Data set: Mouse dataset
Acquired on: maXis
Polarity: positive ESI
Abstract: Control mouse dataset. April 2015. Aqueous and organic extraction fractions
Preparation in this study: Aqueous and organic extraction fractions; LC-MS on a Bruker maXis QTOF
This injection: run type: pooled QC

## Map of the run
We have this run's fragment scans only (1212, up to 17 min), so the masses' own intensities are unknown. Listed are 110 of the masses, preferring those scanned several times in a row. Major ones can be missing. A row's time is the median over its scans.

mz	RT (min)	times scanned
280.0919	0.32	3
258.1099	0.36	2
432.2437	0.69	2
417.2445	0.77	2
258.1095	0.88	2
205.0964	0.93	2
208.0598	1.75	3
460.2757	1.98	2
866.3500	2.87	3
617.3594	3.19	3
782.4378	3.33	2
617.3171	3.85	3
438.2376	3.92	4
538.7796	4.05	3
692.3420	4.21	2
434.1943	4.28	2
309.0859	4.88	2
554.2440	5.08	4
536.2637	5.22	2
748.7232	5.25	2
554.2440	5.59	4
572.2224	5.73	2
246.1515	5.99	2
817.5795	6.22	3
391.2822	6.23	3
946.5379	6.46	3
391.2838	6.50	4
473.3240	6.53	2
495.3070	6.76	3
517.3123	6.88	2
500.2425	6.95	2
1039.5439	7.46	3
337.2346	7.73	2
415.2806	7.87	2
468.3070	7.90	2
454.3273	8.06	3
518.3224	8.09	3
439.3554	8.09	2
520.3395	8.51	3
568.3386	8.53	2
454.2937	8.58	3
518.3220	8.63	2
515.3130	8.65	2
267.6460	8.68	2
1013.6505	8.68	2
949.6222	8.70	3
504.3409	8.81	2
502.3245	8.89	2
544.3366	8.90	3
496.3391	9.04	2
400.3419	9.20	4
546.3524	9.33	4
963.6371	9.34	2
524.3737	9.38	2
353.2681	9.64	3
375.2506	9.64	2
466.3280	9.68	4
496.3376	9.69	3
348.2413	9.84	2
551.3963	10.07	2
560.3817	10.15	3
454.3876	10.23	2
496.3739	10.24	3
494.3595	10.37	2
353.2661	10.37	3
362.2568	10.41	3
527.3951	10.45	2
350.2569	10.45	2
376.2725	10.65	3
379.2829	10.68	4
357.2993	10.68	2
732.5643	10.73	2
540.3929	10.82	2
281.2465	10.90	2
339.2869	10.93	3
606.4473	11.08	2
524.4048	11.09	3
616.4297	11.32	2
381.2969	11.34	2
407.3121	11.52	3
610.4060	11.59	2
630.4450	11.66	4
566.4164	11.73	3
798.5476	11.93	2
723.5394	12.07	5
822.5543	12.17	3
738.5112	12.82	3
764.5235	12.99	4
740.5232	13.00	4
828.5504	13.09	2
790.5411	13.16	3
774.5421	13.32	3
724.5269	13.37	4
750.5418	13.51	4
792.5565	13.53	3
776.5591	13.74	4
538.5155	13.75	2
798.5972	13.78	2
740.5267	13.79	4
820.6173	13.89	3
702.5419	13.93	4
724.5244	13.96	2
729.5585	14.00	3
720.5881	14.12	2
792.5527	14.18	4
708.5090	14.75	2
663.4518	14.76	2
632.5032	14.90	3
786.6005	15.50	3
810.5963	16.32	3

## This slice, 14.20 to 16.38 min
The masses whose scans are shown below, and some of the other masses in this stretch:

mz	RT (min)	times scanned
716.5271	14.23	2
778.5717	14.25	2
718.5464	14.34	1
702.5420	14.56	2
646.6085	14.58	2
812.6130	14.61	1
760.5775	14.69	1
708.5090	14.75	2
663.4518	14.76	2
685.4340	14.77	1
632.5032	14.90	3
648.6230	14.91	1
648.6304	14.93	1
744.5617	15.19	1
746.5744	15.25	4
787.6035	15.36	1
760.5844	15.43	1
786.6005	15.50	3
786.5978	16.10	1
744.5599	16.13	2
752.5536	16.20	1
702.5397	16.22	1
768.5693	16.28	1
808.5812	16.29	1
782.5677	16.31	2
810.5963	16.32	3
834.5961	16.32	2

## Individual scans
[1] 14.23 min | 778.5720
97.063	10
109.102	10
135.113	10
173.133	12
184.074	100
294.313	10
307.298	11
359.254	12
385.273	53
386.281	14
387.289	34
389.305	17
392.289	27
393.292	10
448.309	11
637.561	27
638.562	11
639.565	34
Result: The ion is C45H81NO7P+.
Peaks: m/z 97.063 C6H9O+ | m/z 173.133 C13H17+ | m/z 294.313 C20H40N+ | m/z 307.298 C21H39O+ | m/z 359.254 C23H35O3+ | m/z 385.273 C25H37O3+ | m/z 387.289 C25H39O3+ | m/z 389.305 C25H41O3+ | m/z 392.289 C20H43NO4P+ | m/z 448.309 C27H45O3P+•

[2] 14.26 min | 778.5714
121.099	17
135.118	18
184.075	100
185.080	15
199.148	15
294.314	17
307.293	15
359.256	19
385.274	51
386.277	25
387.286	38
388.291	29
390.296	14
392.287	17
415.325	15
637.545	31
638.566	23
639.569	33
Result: The ion is C45H81NO7P+.
Peaks: m/z 199.148 C15H19+ | m/z 294.314 C20H40N+ | m/z 359.256 C23H35O3+ | m/z 385.274 C25H37O3+ | m/z 387.286 C25H39O3+ | m/z 639.569 C43H75O3+

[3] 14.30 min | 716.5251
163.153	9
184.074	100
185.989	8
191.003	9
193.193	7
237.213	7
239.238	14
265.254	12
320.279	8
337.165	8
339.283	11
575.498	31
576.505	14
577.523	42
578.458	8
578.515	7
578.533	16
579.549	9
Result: Best ion formula, uncertain: C39H75NO8P+.
Peaks: m/z 193.193 C14H25+ | m/z 320.279 C17H38NO4+ | m/z 575.498 C37H67O4+ | m/z 576.505 C33H71NO4P+ | m/z 578.515 C36H68NO4+

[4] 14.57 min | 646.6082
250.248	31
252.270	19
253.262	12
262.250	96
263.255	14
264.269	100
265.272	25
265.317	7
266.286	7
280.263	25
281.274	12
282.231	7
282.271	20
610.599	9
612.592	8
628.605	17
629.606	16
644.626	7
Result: The ion is C42H80NO3+. This scan alone may not settle the call. Some main peaks are unassigned, so the spectrum may be mixed.

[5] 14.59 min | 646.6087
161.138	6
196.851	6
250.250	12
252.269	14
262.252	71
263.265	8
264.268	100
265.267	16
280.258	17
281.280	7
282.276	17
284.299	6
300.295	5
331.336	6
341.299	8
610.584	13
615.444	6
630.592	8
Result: ceramide; Cer 42:3;O2; C42H79NO3; [M+H]+.
Peaks: m/z 252.269 C17H34N+ | m/z 262.252 C18H32N+ | m/z 264.268 C18H34N+ | m/z 331.336 C24H43+

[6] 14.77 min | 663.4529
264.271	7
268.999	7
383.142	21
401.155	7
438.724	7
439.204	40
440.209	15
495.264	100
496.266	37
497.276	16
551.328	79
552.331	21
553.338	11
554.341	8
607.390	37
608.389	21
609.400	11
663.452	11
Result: Level 3: C42H63O4P | [M+H]+ | Tris(2,4-di-tert-butylphenyl)phosphate or isomer | CC(C)(C)c1ccc(OP(=O)(Oc2ccc(C(C)(C)C)cc2C(C)(C)C)Oc2ccc(C(C)(C)C)cc2C(C)(C)C)c(C(C)(C)C)c1.
Peaks: m/z 439.204 C26H32O4P+ | m/z 495.264 C30H40O4P+ | m/z 551.328 C34H48O4P+ | m/z 553.338 C34H50O4P+ | m/z 607.390 C38H56O4P+ loss of C4H8 | m/z 663.452 C42H64O4P+ precursor

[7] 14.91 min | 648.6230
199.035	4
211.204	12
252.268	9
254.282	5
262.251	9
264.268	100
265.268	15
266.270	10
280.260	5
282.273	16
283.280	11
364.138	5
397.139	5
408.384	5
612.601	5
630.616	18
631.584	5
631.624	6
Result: Tentatively the lipid Cer 42:2;O2 (C42H81NO3, [M+H]+).
Peaks: m/z 211.204 C14H27O+ | m/z 252.268 C17H34N+ | m/z 254.282 C17H36N+ | m/z 262.251 C18H32N+ | m/z 264.268 C18H34N+ | m/z 408.384 C26H50NO2+ | m/z 630.616 C42H80NO2+ loss of H2O

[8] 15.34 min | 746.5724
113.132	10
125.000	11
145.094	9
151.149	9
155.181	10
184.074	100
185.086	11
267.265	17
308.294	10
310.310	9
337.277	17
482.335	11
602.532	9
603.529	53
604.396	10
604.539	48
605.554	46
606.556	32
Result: Best ion formula, uncertain: C41H81NO8P+.
Peaks: m/z 113.132 C8H17+ | m/z 125.000 C2H6O4P+ | m/z 308.294 C20H38NO+ | m/z 310.310 C20H40NO+ | m/z 337.277 C24H35N+• | m/z 603.529 C39H71O4+ | m/z 604.396 C31H59NO8P+ | m/z 604.539 C35H75NO4P+ | m/z 606.556 C35H77NO4P+

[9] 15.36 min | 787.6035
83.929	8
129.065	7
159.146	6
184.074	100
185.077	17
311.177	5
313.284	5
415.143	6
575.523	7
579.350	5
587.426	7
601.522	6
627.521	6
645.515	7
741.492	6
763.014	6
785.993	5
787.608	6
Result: The ion is C44H85NO8P+. The selected precursor is its M+1 isotope peak.

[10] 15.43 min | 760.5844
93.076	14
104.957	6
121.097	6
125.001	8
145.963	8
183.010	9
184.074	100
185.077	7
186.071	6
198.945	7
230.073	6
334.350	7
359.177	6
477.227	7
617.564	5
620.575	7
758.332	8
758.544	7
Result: phosphatidylcholine; PC 34:1; C42H82NO8P; [M+H]+. Sum composition; the individual chains are not resolved.
Peaks: m/z 145.963 C3HNO4P+ | m/z 620.575 C36H79NO4P+

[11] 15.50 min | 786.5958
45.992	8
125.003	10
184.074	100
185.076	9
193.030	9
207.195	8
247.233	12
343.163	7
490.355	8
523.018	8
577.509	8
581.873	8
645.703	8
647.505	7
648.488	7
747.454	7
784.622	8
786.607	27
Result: Lipid: PC 36:2 (C44H84NO8P, [M+H]+).

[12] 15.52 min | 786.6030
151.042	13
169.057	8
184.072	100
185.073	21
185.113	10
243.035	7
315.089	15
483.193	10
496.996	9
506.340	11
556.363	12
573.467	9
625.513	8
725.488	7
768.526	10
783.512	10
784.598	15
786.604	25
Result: [M+H]+ of PC 36:2, C44H84NO8P (rule-based lipid annotation).

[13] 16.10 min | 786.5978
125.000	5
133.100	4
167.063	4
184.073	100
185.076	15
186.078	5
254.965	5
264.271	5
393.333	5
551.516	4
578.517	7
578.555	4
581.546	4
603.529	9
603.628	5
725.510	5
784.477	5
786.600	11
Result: [M+H]+ of PC 36:2, C44H84NO8P (rule-based lipid annotation).
Peaks: m/z 125.000 C2H6O4P+ | m/z 393.333 C25H45O3+ | m/z 581.546 C37H73O4+ | m/z 603.529 C39H71O4+ | m/z 786.600 C44H85NO8P+ precursor

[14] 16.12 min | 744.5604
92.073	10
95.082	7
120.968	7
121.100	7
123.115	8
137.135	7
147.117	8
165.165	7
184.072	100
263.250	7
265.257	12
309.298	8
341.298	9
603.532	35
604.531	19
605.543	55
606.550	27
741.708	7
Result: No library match. No formula scored well. Low-mass fragments fit 147.117 C11H15+.

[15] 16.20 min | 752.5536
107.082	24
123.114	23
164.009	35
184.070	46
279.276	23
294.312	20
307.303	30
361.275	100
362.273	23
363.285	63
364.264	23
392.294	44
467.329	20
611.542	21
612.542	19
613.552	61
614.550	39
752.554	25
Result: Best ion formula, uncertain: C43H79NO7P+. Class: Glycerophospholipids.
Peaks: m/z 364.264 C25H34NO+ | m/z 392.294 C27H38NO+ | m/z 467.329 C27H48O4P+ | m/z 611.542 C41H71O3+ | m/z 612.542 C37H75NO3P+ | m/z 613.552 C41H73O3+ | m/z 614.550 C40H72NO3+ | m/z 752.554 C43H79NO7P+ precursor

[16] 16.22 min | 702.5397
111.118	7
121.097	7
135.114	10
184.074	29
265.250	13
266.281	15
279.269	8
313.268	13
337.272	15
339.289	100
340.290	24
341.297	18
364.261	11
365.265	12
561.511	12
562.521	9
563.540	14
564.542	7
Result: The ion is C39H77NO7P+.
Peaks: m/z 265.250 C18H33O+ | m/z 279.269 C19H35O+ | m/z 337.272 C21H37O3+ | m/z 339.289 C21H39O3+ | m/z 365.265 C22H37O4+ | m/z 562.521 C36H68NO3+ | m/z 563.540 C37H71O3+

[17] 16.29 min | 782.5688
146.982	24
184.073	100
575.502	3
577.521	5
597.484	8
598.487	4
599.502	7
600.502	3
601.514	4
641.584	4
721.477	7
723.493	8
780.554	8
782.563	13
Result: Best ion formula, uncertain: C42H82NNaO8P+.
Peaks: m/z 146.982 C2H5NaO4P+ | m/z 723.493 C39H73NaO8P+ loss of C3H9N | m/z 782.563 C42H82NNaO8P+ precursor

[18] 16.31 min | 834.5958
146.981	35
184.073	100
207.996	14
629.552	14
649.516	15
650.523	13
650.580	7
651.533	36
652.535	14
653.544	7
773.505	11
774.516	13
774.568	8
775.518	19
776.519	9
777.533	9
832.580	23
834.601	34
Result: Probably PC 40:6, C48H84NO8P, as [M+H]+.
Peaks: m/z 774.516 C45H75O8P+• | m/z 834.601 C48H85NO8P+ precursor

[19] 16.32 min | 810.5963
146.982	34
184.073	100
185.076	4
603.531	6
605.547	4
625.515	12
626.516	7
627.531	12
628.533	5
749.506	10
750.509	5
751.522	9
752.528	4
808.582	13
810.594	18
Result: The ion is C44H86NNaO8P+.
Peaks: m/z 146.982 C2H5NaO4P+ | m/z 751.522 C41H77NaO8P+ loss of C3H9N | m/z 810.594 C44H86NNaO8P+ precursor

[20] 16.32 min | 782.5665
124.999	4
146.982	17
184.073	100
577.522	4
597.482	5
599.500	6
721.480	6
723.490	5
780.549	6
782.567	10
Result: Best ion formula, uncertain: C44H81NO8P+.
Peaks: m/z 124.999 C2H6O4P+ | m/z 599.500 C39H67O4+ | m/z 723.490 C41H72O8P+ loss of C3H9N | m/z 782.567 C44H81NO8P+ precursor

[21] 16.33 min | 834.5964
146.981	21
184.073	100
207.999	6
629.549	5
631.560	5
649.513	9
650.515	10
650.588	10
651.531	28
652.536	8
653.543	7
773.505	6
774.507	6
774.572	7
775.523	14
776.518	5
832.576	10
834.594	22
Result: Probably PC 40:6, C48H84NO8P, as [M+H]+. This scan alone may not settle the call.
Peaks: m/z 207.999 C5H7NO6P+ | m/z 629.549 C41H73O4+ | m/z 650.515 C42H68NO4+ | m/z 650.588 C44H76NO2+ | m/z 774.572 C46H81NO6P+ loss of C2H4O2 | m/z 775.523 C45H76O8P+ loss of C3H9N | m/z 776.518 C44H75NO8P+ loss of C4H10 | m/z 834.594 C48H85NO8P+ precursor

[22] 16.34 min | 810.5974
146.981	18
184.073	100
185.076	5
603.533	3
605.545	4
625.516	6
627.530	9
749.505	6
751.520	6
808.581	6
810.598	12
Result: C46H85NO8P+; most likely C46H84NO8P as [M+H]+. No structure assigned.
Peaks: m/z 627.530 C41H71O4+ | m/z 751.520 C43H76O8P+ loss of C3H9N | m/z 810.598 C46H85NO8P+ precursor

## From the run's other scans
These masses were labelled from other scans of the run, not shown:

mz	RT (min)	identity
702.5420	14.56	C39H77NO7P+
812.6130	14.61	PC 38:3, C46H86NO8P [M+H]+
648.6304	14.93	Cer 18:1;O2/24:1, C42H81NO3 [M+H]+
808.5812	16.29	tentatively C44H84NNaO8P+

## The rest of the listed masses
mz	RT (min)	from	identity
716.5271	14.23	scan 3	tentatively C39H75NO8P+
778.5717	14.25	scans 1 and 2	C45H81NO7P+
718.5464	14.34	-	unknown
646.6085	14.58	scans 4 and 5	Cer 42:3;O2, C42H79NO3 [M+H]+
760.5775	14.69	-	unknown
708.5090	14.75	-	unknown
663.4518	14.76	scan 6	tentatively Tris(2,4-di-tert-butylphenyl)phosphate or an isomer, C42H63O4P [M+H]+, usually a lab contaminant
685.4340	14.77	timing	probably [M+Na]+ of the molecule that gives 663.4518 (tentatively Tris(2,4-di-tert-butylphenyl)phosphate or an isomer), usually a lab contaminant
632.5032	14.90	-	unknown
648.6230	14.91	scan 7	tentatively Cer 42:2;O2, C42H81NO3 [M+H]+
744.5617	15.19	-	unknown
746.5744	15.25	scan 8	tentatively C41H81NO8P+
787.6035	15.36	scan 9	perhaps an isotope peak of C44H85NO8P+
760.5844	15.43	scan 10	PC 34:1, C42H82NO8P [M+H]+
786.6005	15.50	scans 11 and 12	PC 36:2, C44H84NO8P [M+H]+
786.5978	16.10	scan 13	PC 36:2, C44H84NO8P [M+H]+
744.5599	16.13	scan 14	unknown
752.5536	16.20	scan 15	tentatively C43H79NO7P+
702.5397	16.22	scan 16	C39H77NO7P+
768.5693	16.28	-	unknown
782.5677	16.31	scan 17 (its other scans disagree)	tentatively C42H82NNaO8P+
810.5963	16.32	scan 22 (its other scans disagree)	probably C46H84NO8P [M+H]+
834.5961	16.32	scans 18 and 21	likely PC 40:6, C48H84NO8P [M+H]+

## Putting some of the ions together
- At 14.76 min, 2 masses probably come from one molecule, tentatively Tris(2,4-di-tert-butylphenyl)phosphate or an isomer (C42H63O4P), usually a lab contaminant: 663.4518 [M+H]+ and 685.4340 [M+Na]+.